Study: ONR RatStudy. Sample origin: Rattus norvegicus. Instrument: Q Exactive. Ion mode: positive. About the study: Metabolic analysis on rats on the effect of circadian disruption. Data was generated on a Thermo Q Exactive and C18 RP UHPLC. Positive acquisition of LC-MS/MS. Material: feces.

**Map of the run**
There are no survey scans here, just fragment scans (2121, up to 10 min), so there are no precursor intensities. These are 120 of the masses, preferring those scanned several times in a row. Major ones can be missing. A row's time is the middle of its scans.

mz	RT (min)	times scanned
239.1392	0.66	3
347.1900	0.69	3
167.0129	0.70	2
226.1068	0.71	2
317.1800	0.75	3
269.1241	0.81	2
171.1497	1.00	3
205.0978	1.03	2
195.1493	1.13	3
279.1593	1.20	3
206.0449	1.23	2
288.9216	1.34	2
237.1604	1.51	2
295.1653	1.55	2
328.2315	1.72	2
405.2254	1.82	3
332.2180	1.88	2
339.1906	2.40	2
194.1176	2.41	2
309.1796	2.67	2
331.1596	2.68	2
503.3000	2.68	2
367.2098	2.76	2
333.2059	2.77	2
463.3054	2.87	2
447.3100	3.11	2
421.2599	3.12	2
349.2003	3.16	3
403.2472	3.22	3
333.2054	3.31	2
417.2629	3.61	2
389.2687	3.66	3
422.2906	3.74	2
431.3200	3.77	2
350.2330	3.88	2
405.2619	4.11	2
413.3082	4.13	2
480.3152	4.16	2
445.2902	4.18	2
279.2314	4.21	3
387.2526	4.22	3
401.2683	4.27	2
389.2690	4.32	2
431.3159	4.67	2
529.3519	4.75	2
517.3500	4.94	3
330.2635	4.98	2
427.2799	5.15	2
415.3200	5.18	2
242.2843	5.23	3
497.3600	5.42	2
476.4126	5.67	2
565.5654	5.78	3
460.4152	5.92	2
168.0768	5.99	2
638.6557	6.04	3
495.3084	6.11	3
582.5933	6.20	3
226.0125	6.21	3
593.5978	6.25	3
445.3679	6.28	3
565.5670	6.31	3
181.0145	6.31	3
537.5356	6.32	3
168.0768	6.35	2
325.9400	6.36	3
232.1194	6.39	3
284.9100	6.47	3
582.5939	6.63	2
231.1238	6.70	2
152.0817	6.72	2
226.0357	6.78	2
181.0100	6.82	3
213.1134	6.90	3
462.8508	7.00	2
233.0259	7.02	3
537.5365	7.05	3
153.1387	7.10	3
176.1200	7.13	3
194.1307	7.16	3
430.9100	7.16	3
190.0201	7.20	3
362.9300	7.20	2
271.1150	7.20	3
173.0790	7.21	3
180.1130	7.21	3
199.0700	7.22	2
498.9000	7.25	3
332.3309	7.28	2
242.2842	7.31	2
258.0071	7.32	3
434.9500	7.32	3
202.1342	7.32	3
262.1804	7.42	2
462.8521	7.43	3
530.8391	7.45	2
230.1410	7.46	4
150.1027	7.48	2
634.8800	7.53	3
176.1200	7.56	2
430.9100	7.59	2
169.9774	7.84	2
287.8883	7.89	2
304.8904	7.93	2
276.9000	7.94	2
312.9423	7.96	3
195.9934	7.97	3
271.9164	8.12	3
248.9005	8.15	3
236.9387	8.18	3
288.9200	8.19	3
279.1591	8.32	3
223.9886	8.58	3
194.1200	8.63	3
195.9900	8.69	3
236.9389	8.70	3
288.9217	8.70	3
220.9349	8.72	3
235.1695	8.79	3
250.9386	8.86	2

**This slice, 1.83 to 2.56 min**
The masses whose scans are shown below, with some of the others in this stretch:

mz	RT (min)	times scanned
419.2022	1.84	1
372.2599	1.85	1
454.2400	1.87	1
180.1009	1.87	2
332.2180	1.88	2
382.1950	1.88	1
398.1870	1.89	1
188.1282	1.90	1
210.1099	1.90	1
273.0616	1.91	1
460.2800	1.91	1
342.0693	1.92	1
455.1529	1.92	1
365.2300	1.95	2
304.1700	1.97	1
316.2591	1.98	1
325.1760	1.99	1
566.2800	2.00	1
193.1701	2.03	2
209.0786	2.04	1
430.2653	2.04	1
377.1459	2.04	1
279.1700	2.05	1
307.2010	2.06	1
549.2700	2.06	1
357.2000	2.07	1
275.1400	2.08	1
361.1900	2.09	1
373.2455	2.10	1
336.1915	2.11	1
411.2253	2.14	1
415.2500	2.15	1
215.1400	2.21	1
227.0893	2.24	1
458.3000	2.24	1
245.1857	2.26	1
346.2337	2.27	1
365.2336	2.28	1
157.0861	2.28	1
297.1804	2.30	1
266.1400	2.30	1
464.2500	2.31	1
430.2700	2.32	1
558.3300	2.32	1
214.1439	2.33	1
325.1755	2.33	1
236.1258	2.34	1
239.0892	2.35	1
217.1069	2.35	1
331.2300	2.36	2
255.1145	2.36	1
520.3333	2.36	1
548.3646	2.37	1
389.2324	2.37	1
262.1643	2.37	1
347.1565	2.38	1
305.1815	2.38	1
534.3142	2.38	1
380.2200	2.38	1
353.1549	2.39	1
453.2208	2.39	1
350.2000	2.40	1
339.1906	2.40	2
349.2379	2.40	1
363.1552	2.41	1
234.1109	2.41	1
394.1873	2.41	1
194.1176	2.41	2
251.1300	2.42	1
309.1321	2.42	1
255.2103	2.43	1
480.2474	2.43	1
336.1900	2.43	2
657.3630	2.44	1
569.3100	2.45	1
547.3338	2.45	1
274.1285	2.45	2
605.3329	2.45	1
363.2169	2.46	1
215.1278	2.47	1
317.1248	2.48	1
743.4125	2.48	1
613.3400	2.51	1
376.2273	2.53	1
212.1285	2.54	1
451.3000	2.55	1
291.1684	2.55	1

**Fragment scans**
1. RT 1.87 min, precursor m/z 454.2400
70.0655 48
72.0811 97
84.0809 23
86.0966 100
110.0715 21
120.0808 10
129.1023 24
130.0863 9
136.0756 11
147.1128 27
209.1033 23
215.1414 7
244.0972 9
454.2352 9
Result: Small ions: 120.0808 C8H10N+, 86.0966 C5H12N+, 84.0809 C5H10N+, 72.0811 C4H10N+, 70.0655 C4H8N+. Formula candidates: C18H36N3O10+ 0.11.

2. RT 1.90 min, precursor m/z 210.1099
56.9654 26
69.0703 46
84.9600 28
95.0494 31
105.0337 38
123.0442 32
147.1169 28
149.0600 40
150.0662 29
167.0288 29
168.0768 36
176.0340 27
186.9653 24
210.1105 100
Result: Ion formula C9H17NNaO3+; adduct and structure open. Another ion of the same compound would help confirm this.
Peaks:
  69.0703: C5H9+ (loss of C4H8NNaO3)
  95.0494: C6H7O+
  105.0337: C7H5O+
  123.0442: C7H7O2+
  210.1105: C9H17NNaO3+ (precursor)

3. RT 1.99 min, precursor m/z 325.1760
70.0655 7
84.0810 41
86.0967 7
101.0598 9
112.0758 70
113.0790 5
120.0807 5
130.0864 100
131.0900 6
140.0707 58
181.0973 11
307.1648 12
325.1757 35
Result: Ion formula probably C16H25N2O5+.
Peaks:
  70.0655: C4H8N+
  84.0810: C5H10N+
  86.0967: C5H12N+
  101.0598: C5H9O2+
  112.0758: C6H10NO+
  120.0807: C8H10N+
  130.0864: C6H12NO2+ (loss of C10H13NO3)
  140.0707: C7H10NO2+ (loss of C9H15NO3)
  181.0973: C9H13N2O2+ (loss of C7H12O3)
  307.1648: C16H23N2O4+ (loss of H2O)
  325.1757: C16H25N2O5+ (precursor)

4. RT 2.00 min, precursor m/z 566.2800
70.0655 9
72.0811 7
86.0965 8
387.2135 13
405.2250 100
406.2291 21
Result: Small ions: 86.0965 C5H12N+, 72.0811 C4H10N+, 70.0655 C4H8N+.

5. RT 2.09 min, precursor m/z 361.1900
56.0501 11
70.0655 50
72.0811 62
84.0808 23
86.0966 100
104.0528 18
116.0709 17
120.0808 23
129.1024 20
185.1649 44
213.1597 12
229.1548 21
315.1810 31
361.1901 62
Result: Ion formula C18H25N4O4+; adduct and structure open.
Peaks:
  56.0501: C3H6N+
  70.0655: C4H8N+
  72.0811: C4H10N+
  84.0808: C5H10N+
  86.0966: C5H12N+
  116.0709: C5H10NO2+
  120.0808: C8H10N+
  129.1024: C6H13N2O+
  185.1649: C10H21N2O+ (loss of C8H4N2O3)
  213.1597: C11H21N2O2+ (loss of C7H4N2O2)
  229.1548: C11H21N2O3+ (loss of C7H4N2O)
  315.1810: C17H23N4O2+ (loss of CH2O2)
  361.1901: C18H25N4O4+ (precursor)

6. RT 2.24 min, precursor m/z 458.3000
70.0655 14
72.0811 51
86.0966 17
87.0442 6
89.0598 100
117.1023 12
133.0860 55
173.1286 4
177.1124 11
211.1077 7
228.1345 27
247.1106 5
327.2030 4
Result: Likely formula C21H39N5O6 ([M+H]+, ion C21H40N5O6+).
Peaks:
  70.0655: C4H8N+
  72.0811: C4H10N+
  86.0966: C5H12N+
  87.0442: C4H7O2+
  117.1023: C5H13N2O+
  173.1286: C8H17N2O2+
  211.1077: C10H15N2O3+
  228.1345: C10H18N3O3+
  327.2030: C15H27N4O4+ (loss of C6H13NO2)

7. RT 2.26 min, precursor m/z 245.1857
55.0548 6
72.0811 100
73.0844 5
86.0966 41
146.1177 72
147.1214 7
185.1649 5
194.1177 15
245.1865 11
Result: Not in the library, but it fragments like Valylproline (CC(C)C(N)C(=O)N1CCCC1C(=O)O) offset by +30.0470 = +C2H6. Formula C12H24N2O3, [M+H]+. The scaffold is a hypothesis.
Peaks:
  55.0548: C4H7+ (loss of C8H18N2O3)
  72.0811: C4H10N+ (loss of C8H15NO3)
  86.0966: C5H12N+ (loss of C7H13NO3)
  146.1177: C7H16NO2+ (loss of C5H9NO)
  245.1865: C12H25N2O3+ (precursor)

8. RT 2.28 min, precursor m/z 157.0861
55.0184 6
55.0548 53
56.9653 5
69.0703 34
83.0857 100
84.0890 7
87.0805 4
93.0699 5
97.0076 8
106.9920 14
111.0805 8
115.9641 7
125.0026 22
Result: Ion formula C8H13O3+; adduct and structure open.
Peaks:
  55.0184: C3H3O+ (loss of C5H10O2)
  55.0548: C4H7+ (loss of C4H6O3)
  69.0703: C5H9+ (loss of C3H4O3)
  83.0857: C6H11+ (loss of C2H2O3)
  87.0805: C5H11O+ (loss of C3H2O2)
  93.0699: C7H9+ (loss of CH2O2 + H2O)
  111.0805: C7H11O+ (loss of CH2O2)

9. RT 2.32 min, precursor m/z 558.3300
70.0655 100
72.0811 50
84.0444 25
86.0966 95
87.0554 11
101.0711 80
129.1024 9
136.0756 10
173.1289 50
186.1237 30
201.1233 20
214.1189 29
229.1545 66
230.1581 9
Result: Small ions: 101.0711 C4H9N2O+, 87.0554 C3H7N2O+, 86.0966 C5H12N+, 84.0444 C4H6NO+, 72.0811 C4H10N+, 70.0655 C4H8N+.

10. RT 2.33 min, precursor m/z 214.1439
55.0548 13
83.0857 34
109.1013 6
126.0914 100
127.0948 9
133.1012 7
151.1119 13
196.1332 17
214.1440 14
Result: Ion formula C11H20NO3+; adduct and structure open.
Peaks:
  55.0548: C4H7+ (loss of C7H13NO3)
  83.0857: C6H11+ (loss of C5H9NO3)
  109.1013: C8H13+ (loss of C3H7NO3)
  126.0914: C7H12NO+ (loss of C4H8O2)
  133.1012: C10H13+
  151.1119: C10H15O+ (loss of CH5NO2)
  196.1332: C11H18NO2+ (loss of H2O)
  214.1440: C11H20NO3+ (precursor)

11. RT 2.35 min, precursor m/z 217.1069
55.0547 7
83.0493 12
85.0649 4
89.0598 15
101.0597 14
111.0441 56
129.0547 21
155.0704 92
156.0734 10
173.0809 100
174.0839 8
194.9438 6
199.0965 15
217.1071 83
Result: Ion formula C10H17O5+; adduct and structure open.
Peaks:
  55.0547: C4H7+ (loss of C6H10O5)
  83.0493: C5H7O+ (loss of C5H10O4)
  85.0649: C5H9O+ (loss of C5H8O4)
  89.0598: C4H9O2+ (loss of C6H8O3)
  101.0597: C5H9O2+ (loss of C5H8O3)
  111.0441: C6H7O2+ (loss of C4H10O3)
  129.0547: C6H9O3+ (loss of C4H8O2)
  155.0704: C8H11O3+ (loss of C2H6O2)
  173.0809: C8H13O4+ (loss of C2H4O)
  199.0965: C10H15O4+ (loss of H2O)
  217.1071: C10H17O5+ (precursor)

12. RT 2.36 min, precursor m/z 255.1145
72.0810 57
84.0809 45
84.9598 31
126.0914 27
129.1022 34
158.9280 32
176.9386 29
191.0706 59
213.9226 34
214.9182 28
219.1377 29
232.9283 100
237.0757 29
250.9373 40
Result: Precursor loses HCl to 219.1377. Small ions: 84.0809 C5H10N+, 72.0810 C4H10N+.

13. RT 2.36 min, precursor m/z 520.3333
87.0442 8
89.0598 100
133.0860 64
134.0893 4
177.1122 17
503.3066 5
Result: undecaethylene glycol, C22H46O12, [M+NH4]+, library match (level 2). SMILES OCCOCCOCCOCCOCCOCCOCCOCCOCCOCCOCCO.
Peaks:
  87.0442: C4H7O2+
  89.0598: C4H9O2+ (piece *CCOCCO)
  133.0860: C6H13O3+ (piece *CCOCCOCCO)
  177.1122: C8H17O4+ (piece *CCOCCOCCOCCO)
  503.3066: C22H47O12+ (loss of NH3)

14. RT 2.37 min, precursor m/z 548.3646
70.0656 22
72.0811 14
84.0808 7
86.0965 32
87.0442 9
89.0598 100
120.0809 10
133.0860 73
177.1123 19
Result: Ion formula probably C24H54NO12+.
Peaks:
  70.0656: C4H8N+
  72.0811: C4H10N+
  84.0808: C5H10N+
  86.0965: C5H12N+
  87.0442: C4H7O2+
  89.0598: C4H9O2+
  120.0809: C8H10N+
  133.0860: C6H13O3+
  177.1123: C8H17O4+

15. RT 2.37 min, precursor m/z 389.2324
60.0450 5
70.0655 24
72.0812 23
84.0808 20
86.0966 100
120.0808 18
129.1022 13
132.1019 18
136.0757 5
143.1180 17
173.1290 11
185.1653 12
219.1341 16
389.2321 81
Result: Small ions: 120.0808 C8H10N+, 86.0966 C5H12N+, 84.0808 C5H10N+, 72.0812 C4H10N+, 70.0655 C4H8N+.

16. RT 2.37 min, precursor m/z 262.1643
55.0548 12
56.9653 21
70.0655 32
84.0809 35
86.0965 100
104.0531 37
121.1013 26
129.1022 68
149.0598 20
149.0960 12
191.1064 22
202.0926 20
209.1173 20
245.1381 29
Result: Likely formula C12H23NO5 ([M+H]+, ion C12H24NO5+). This scan alone may not settle the call.
Peaks:
  55.0548: C4H7+
  70.0655: C4H8N+ (loss of C8H16O5)
  84.0809: C5H10N+ (loss of C7H14O5)
  86.0965: C5H12N+ (loss of C7H12O5)
  121.1013: C9H13+
  149.0598: C9H9O2+
  149.0960: C10H13O+
  191.1064: C12H15O2+
  209.1173: C12H17O3+ (loss of 2 H2O + NH3)
  245.1381: C12H21O5+ (loss of NH3)

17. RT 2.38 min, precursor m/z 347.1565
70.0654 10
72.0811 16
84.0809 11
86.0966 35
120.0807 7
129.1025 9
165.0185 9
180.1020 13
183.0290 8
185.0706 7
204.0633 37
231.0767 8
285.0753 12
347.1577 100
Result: Small ions: 120.0807 C8H10N+, 86.0966 C5H12N+, 84.0809 C5H10N+, 72.0811 C4H10N+, 70.0654 C4H8N+.

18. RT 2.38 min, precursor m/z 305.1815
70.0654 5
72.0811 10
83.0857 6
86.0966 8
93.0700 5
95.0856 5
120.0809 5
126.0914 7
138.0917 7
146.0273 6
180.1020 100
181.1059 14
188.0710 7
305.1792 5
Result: Small ions: 93.0700 C7H9+, 86.0966 C5H12N+, 83.0857 C6H11+, 72.0811 C4H10N+. Formula candidates: C12H25N4O5+ 0.12.

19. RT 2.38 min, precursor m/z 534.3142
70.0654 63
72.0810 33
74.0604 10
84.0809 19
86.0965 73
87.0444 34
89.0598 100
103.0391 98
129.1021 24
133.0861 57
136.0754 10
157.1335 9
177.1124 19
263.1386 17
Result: Ion formula probably C22H48NO13+.
Peaks:
  87.0444: C4H7O2+
  89.0598: C4H9O2+
  103.0391: C4H7O3+
  133.0861: C6H13O3+
  177.1124: C8H17O4+

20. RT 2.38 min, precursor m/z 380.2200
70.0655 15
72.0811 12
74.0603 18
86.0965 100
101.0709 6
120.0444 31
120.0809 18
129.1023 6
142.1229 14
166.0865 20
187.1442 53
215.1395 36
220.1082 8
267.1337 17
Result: Tentatively Thr-Ile-Phe, CCC(C)C(NC(=O)C(N)C(C)O)C(=O)NC(Cc1ccccc1)C(=O)O or a related isomer (C19H29N3O5, [M+H]+).
Peaks:
  70.0655: C4H8N+
  72.0811: C4H10N+
  74.0603: C3H8NO+
  86.0965: C5H12N+
  101.0709: C4H9N2O+
  120.0444: C7H6NO+
  120.0809: C8H10N+
  129.1023: C6H13N2O+
  142.1229: C8H16NO+
  166.0865: C9H12NO2+
  187.1442: C9H19N2O2+ (loss of C10H11NO3)
  215.1395: C10H19N2O3+ (loss of C9H11NO2)
  220.1082: C11H14N3O2+ (loss of C8H16O3)
  267.1337: C13H19N2O4+ (loss of C6H11NO)

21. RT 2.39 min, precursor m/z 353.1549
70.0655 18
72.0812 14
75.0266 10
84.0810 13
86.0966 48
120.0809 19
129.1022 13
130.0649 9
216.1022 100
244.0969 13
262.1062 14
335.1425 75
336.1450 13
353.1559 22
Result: Small ions: 130.0649 C9H8N+, 120.0809 C8H10N+, 86.0966 C5H12N+, 84.0810 C5H10N+, 72.0812 C4H10N+, 70.0655 C4H8N+. Formula candidates: C17H25N2O4S+ 0.09.

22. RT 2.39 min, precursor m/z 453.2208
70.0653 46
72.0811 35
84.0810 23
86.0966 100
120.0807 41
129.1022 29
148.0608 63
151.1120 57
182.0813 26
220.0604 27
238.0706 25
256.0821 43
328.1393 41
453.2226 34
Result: Likely formula C22H32N2O8 ([M+H]+, ion C22H33N2O8+). This scan alone may not settle the call.
Peaks:
  70.0653: C4H8N+
  72.0811: C4H10N+
  84.0810: C5H10N+
  86.0966: C5H12N+
  120.0807: C8H10N+
  129.1022: C6H13N2O+
  148.0608: C5H10NO4+
  151.1120: C10H15O+
  182.0813: C9H12NO3+
  220.0604: C11H10NO4+
  238.0706: C11H12NO5+
  256.0821: C11H14NO6+ (loss of C11H19NO2)
  328.1393: C15H22NO7+ (loss of C7H11NO)
  453.2226: C22H33N2O8+ (precursor)

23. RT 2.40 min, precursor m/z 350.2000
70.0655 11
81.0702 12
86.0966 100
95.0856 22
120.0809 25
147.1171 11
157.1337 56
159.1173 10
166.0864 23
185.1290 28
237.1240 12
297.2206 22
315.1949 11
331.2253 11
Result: Small ions: 159.1173 C12H15+, 147.1171 C11H15+, 120.0809 C8H10N+, 95.0856 C7H11+, 86.0966 C5H12N+, 81.0702 C6H9+, 70.0655 C4H8N+.

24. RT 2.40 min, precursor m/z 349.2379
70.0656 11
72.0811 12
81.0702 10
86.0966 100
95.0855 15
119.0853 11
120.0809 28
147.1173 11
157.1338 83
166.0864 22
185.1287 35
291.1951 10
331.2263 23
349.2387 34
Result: Precursor loses H2O to 331.2263. Small ions: 147.1173 C11H15+, 120.0809 C8H10N+, 119.0853 C9H11+, 95.0855 C7H11+, 86.0966 C5H12N+, 81.0702 C6H9+, 72.0811 C4H10N+, 70.0656 C4H8N+.

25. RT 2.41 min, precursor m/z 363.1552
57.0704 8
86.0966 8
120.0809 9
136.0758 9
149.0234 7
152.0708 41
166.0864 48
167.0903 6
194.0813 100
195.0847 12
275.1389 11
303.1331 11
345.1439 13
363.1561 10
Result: Likely formula C18H22N2O6 ([M+H]+, ion C18H23N2O6+).
Peaks:
  57.0704: C4H9+
  86.0966: C5H12N+
  120.0809: C8H10N+
  136.0758: C8H10NO+
  149.0234: C8H5O3+
  152.0708: C8H10NO2+
  166.0864: C9H12NO2+ (loss of C9H11NO4)
  194.0813: C10H12NO3+ (loss of C8H11NO3)
  275.1389: C15H19N2O3+ (loss of C3H4O3)
  303.1331: C16H19N2O4+ (loss of C2H4O2)
  345.1439: C18H21N2O5+ (loss of H2O)
  363.1561: C18H23N2O6+ (precursor)

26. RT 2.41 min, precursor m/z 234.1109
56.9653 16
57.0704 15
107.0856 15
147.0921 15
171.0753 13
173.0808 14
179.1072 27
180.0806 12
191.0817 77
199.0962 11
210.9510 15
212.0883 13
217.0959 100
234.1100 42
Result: Ion formula probably C11H17NNaO3+. Another ion of the same compound would help confirm this. Some main peaks are unassigned, so the spectrum may be mixed.

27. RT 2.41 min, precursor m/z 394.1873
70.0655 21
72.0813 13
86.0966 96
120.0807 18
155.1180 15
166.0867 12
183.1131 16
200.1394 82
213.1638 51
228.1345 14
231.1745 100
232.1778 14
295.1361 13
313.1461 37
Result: Ion formula probably C20H28NO7+. This scan alone may not settle the call.
Peaks:
  166.0867: C9H12NO2+
  213.1638: C16H21+ (loss of C4H7NO7)
  231.1745: C16H23O+ (loss of C4H5NO6)

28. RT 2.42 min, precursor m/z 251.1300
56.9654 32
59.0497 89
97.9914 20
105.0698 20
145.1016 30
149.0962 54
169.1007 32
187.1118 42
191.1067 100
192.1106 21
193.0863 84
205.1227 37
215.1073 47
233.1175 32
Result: Small ions: 145.1016 C11H13+, 105.0698 C8H9+, 59.0497 C3H7O+.

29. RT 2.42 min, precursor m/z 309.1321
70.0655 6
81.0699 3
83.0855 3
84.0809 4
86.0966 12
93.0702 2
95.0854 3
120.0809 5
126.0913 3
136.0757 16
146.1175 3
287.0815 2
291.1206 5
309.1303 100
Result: Precursor loses H2O to 291.1206. Small ions: 120.0809 C8H10N+, 95.0854 C7H11+, 93.0702 C7H9+, 86.0966 C5H12N+, 84.0809 C5H10N+, 83.0855 C6H11+, 81.0699 C6H9+, 70.0655 C4H8N+. Formula candidates: C15H18N4NaO2+ 0.10.

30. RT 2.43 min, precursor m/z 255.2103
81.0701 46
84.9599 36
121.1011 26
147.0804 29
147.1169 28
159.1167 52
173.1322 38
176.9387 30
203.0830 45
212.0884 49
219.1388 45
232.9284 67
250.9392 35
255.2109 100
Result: Small ions: 173.1322 C13H17+, 159.1167 C12H15+, 147.1169 C11H15+, 121.1011 C9H13+, 81.0701 C6H9+.

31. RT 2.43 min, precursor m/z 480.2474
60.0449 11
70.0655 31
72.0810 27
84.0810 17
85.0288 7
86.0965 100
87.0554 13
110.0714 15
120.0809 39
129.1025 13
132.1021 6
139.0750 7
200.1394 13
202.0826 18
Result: Small ions: 120.0809 C8H10N+, 87.0554 C3H7N2O+, 86.0965 C5H12N+, 85.0288 C4H5O2+, 84.0810 C5H10N+, 72.0810 C4H10N+, 70.0655 C4H8N+, 60.0449 C2H6NO+.

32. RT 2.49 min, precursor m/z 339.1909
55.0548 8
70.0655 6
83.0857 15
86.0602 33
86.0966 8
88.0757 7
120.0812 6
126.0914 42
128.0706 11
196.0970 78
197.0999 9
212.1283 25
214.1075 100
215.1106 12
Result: Ion formula probably C20H28NaO3+. Another ion of the same compound would help confirm this. Some main peaks are unassigned, so the spectrum may be mixed.

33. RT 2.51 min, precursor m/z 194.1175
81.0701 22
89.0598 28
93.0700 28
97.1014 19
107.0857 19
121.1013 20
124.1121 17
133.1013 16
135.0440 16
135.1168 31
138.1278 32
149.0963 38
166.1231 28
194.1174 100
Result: Likely formula C11H15NO2 ([M+H]+, ion C11H16NO2+).
Peaks:
  81.0701: C6H9+ (loss of C5H7NO2)
  93.0700: C7H9+ (loss of C4H7NO2)
  97.1014: C7H13+ (loss of C4H3NO2)
  107.0857: C8H11+ (loss of C3H5NO2)
  121.1013: C9H13+ (loss of C2H3NO2)
  124.1121: C8H14N+ (loss of C3H2O2)
  133.1013: C10H13+ (loss of CH3NO2)
  135.0440: C8H7O2+ (loss of C3H9N)
  135.1168: C10H15+ (loss of CHNO2)
  138.1278: C9H16N+ (loss of C2O2)
  149.0963: C10H13O+ (loss of CH3NO)
  166.1231: C10H16NO+ (loss of CO)
  194.1174: C11H16NO2+ (precursor)

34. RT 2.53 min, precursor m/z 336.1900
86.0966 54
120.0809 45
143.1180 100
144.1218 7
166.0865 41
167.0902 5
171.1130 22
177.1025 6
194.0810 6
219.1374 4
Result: Tentatively Gly-Leu-Phe, CC(C)CC(NC(=O)CN)C(=O)NC(Cc1ccccc1)C(=O)O or a related isomer (C17H25N3O4, [M+H]+).
Peaks:
  86.0966: C5H12N+
  120.0809: C8H10N+
  143.1180: C7H15N2O+ (loss of C10H11NO3)
  166.0865: C9H12NO2+ (loss of C8H14N2O2)
  171.1130: C8H15N2O2+ (loss of C9H11NO2)
  177.1025: C10H13N2O+ (loss of C7H13NO3)
  194.0810: C10H12NO3+ (loss of C7H14N2O)
  219.1374: C14H19O2+ (loss of C3H7N3O2)
Candidates for C17H25N3O4 [M+H]+, with the chance of each:
  Gly-Leu-Phe, CC(C)CC(NC(=O)CN)C(=O)NC(Cc1ccccc1)C(=O)O: 29%
  Gly-Phe-Leu, CC(C)CC(NC(=O)C(Cc1ccccc1)NC(=O)CN)C(=O)O: 5%
  Gly-Phe-Ile, CCC(C)C(NC(=O)C(Cc1ccccc1)NC(=O)CN)C(=O)O: 5%
  Gly-Ile-Phe, CCC(C)C(NC(=O)CN)C(=O)NC(Cc1ccccc1)C(=O)O: 5%
  something else: 56%

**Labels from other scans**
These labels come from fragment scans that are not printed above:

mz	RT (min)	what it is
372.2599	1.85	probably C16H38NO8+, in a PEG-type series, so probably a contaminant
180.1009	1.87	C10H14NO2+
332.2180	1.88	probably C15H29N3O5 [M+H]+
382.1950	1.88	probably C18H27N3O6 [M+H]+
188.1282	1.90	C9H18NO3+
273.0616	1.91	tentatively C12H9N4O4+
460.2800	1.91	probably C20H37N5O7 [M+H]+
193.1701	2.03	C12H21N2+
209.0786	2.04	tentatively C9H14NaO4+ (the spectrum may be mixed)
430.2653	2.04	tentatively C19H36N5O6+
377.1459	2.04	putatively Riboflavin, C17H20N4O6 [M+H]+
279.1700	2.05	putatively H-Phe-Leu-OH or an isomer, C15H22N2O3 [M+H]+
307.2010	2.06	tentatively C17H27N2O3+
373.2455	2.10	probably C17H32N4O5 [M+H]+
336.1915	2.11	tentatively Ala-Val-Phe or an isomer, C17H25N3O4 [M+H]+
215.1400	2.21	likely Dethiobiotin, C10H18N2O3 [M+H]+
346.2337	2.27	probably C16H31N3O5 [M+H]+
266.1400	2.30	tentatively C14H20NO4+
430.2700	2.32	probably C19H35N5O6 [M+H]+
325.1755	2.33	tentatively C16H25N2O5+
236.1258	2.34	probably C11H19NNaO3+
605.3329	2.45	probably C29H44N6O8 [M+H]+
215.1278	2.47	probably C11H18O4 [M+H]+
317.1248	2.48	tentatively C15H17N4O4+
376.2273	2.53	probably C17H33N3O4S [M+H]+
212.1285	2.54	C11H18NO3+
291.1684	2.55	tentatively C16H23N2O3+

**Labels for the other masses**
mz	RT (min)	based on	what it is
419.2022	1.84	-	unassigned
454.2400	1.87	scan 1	unassigned
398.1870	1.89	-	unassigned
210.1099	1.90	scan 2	probably C9H17NNaO3+
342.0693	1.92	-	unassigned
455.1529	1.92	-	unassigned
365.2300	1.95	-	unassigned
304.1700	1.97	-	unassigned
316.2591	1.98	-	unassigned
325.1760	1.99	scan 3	tentatively C16H25N2O5+
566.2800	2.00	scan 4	unassigned
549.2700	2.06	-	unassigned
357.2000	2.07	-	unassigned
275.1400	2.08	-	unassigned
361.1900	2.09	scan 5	C18H25N4O4+
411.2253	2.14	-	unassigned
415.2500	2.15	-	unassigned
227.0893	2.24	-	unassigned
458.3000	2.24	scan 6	probably C21H39N5O6 [M+H]+
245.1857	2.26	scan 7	probably C12H24N2O3 [M+H]+
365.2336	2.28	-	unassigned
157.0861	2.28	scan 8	C8H13O3+
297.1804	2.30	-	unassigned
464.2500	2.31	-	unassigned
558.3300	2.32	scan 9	unassigned
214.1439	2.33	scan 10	C11H20NO3+
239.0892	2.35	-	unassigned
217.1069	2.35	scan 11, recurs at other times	C10H17O5+ (perhaps background, or a peak's tail)
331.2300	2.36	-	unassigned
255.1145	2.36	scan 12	unassigned
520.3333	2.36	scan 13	putatively undecaethylene glycol, C22H46O12 [M+NH4]+, usually a lab contaminant
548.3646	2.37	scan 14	tentatively C24H54NO12+, in a PEG-type series, so probably a contaminant
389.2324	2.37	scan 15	unassigned
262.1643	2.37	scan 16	probably C12H23NO5 [M+H]+
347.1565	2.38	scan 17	unassigned
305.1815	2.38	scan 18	unassigned
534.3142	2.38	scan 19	tentatively C22H48NO13+
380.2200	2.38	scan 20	tentatively Thr-Ile-Phe or an isomer, C19H29N3O5 [M+H]+
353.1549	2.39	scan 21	unassigned
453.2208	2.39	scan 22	probably C22H32N2O8 [M+H]+
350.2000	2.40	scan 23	unassigned
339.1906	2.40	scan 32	tentatively C20H28NaO3+ (the spectrum may be mixed)
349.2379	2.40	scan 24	unassigned
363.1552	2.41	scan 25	probably C18H22N2O6 [M+H]+
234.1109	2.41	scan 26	tentatively C11H17NNaO3+ (the spectrum may be mixed)
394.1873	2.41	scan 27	tentatively C20H28NO7+
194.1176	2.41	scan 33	probably C11H15NO2 [M+H]+
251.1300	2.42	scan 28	unassigned
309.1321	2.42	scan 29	unassigned
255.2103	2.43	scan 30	unassigned
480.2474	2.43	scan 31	unassigned
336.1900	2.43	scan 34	tentatively Gly-Leu-Phe or an isomer, C17H25N3O4 [M+H]+
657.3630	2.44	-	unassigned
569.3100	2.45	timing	probably [M+H-2H2O]+ of the molecule that gives 605.3329 (C29H44N6O8)
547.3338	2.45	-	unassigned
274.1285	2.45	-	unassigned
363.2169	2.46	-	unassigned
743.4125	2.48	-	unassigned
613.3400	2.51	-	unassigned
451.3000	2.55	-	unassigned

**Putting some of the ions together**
- At 2.45 min, 2 masses probably come from one molecule, C29H44N6O8: 605.3329 [M+H]+ and 569.3100 [M+H-2H2O]+.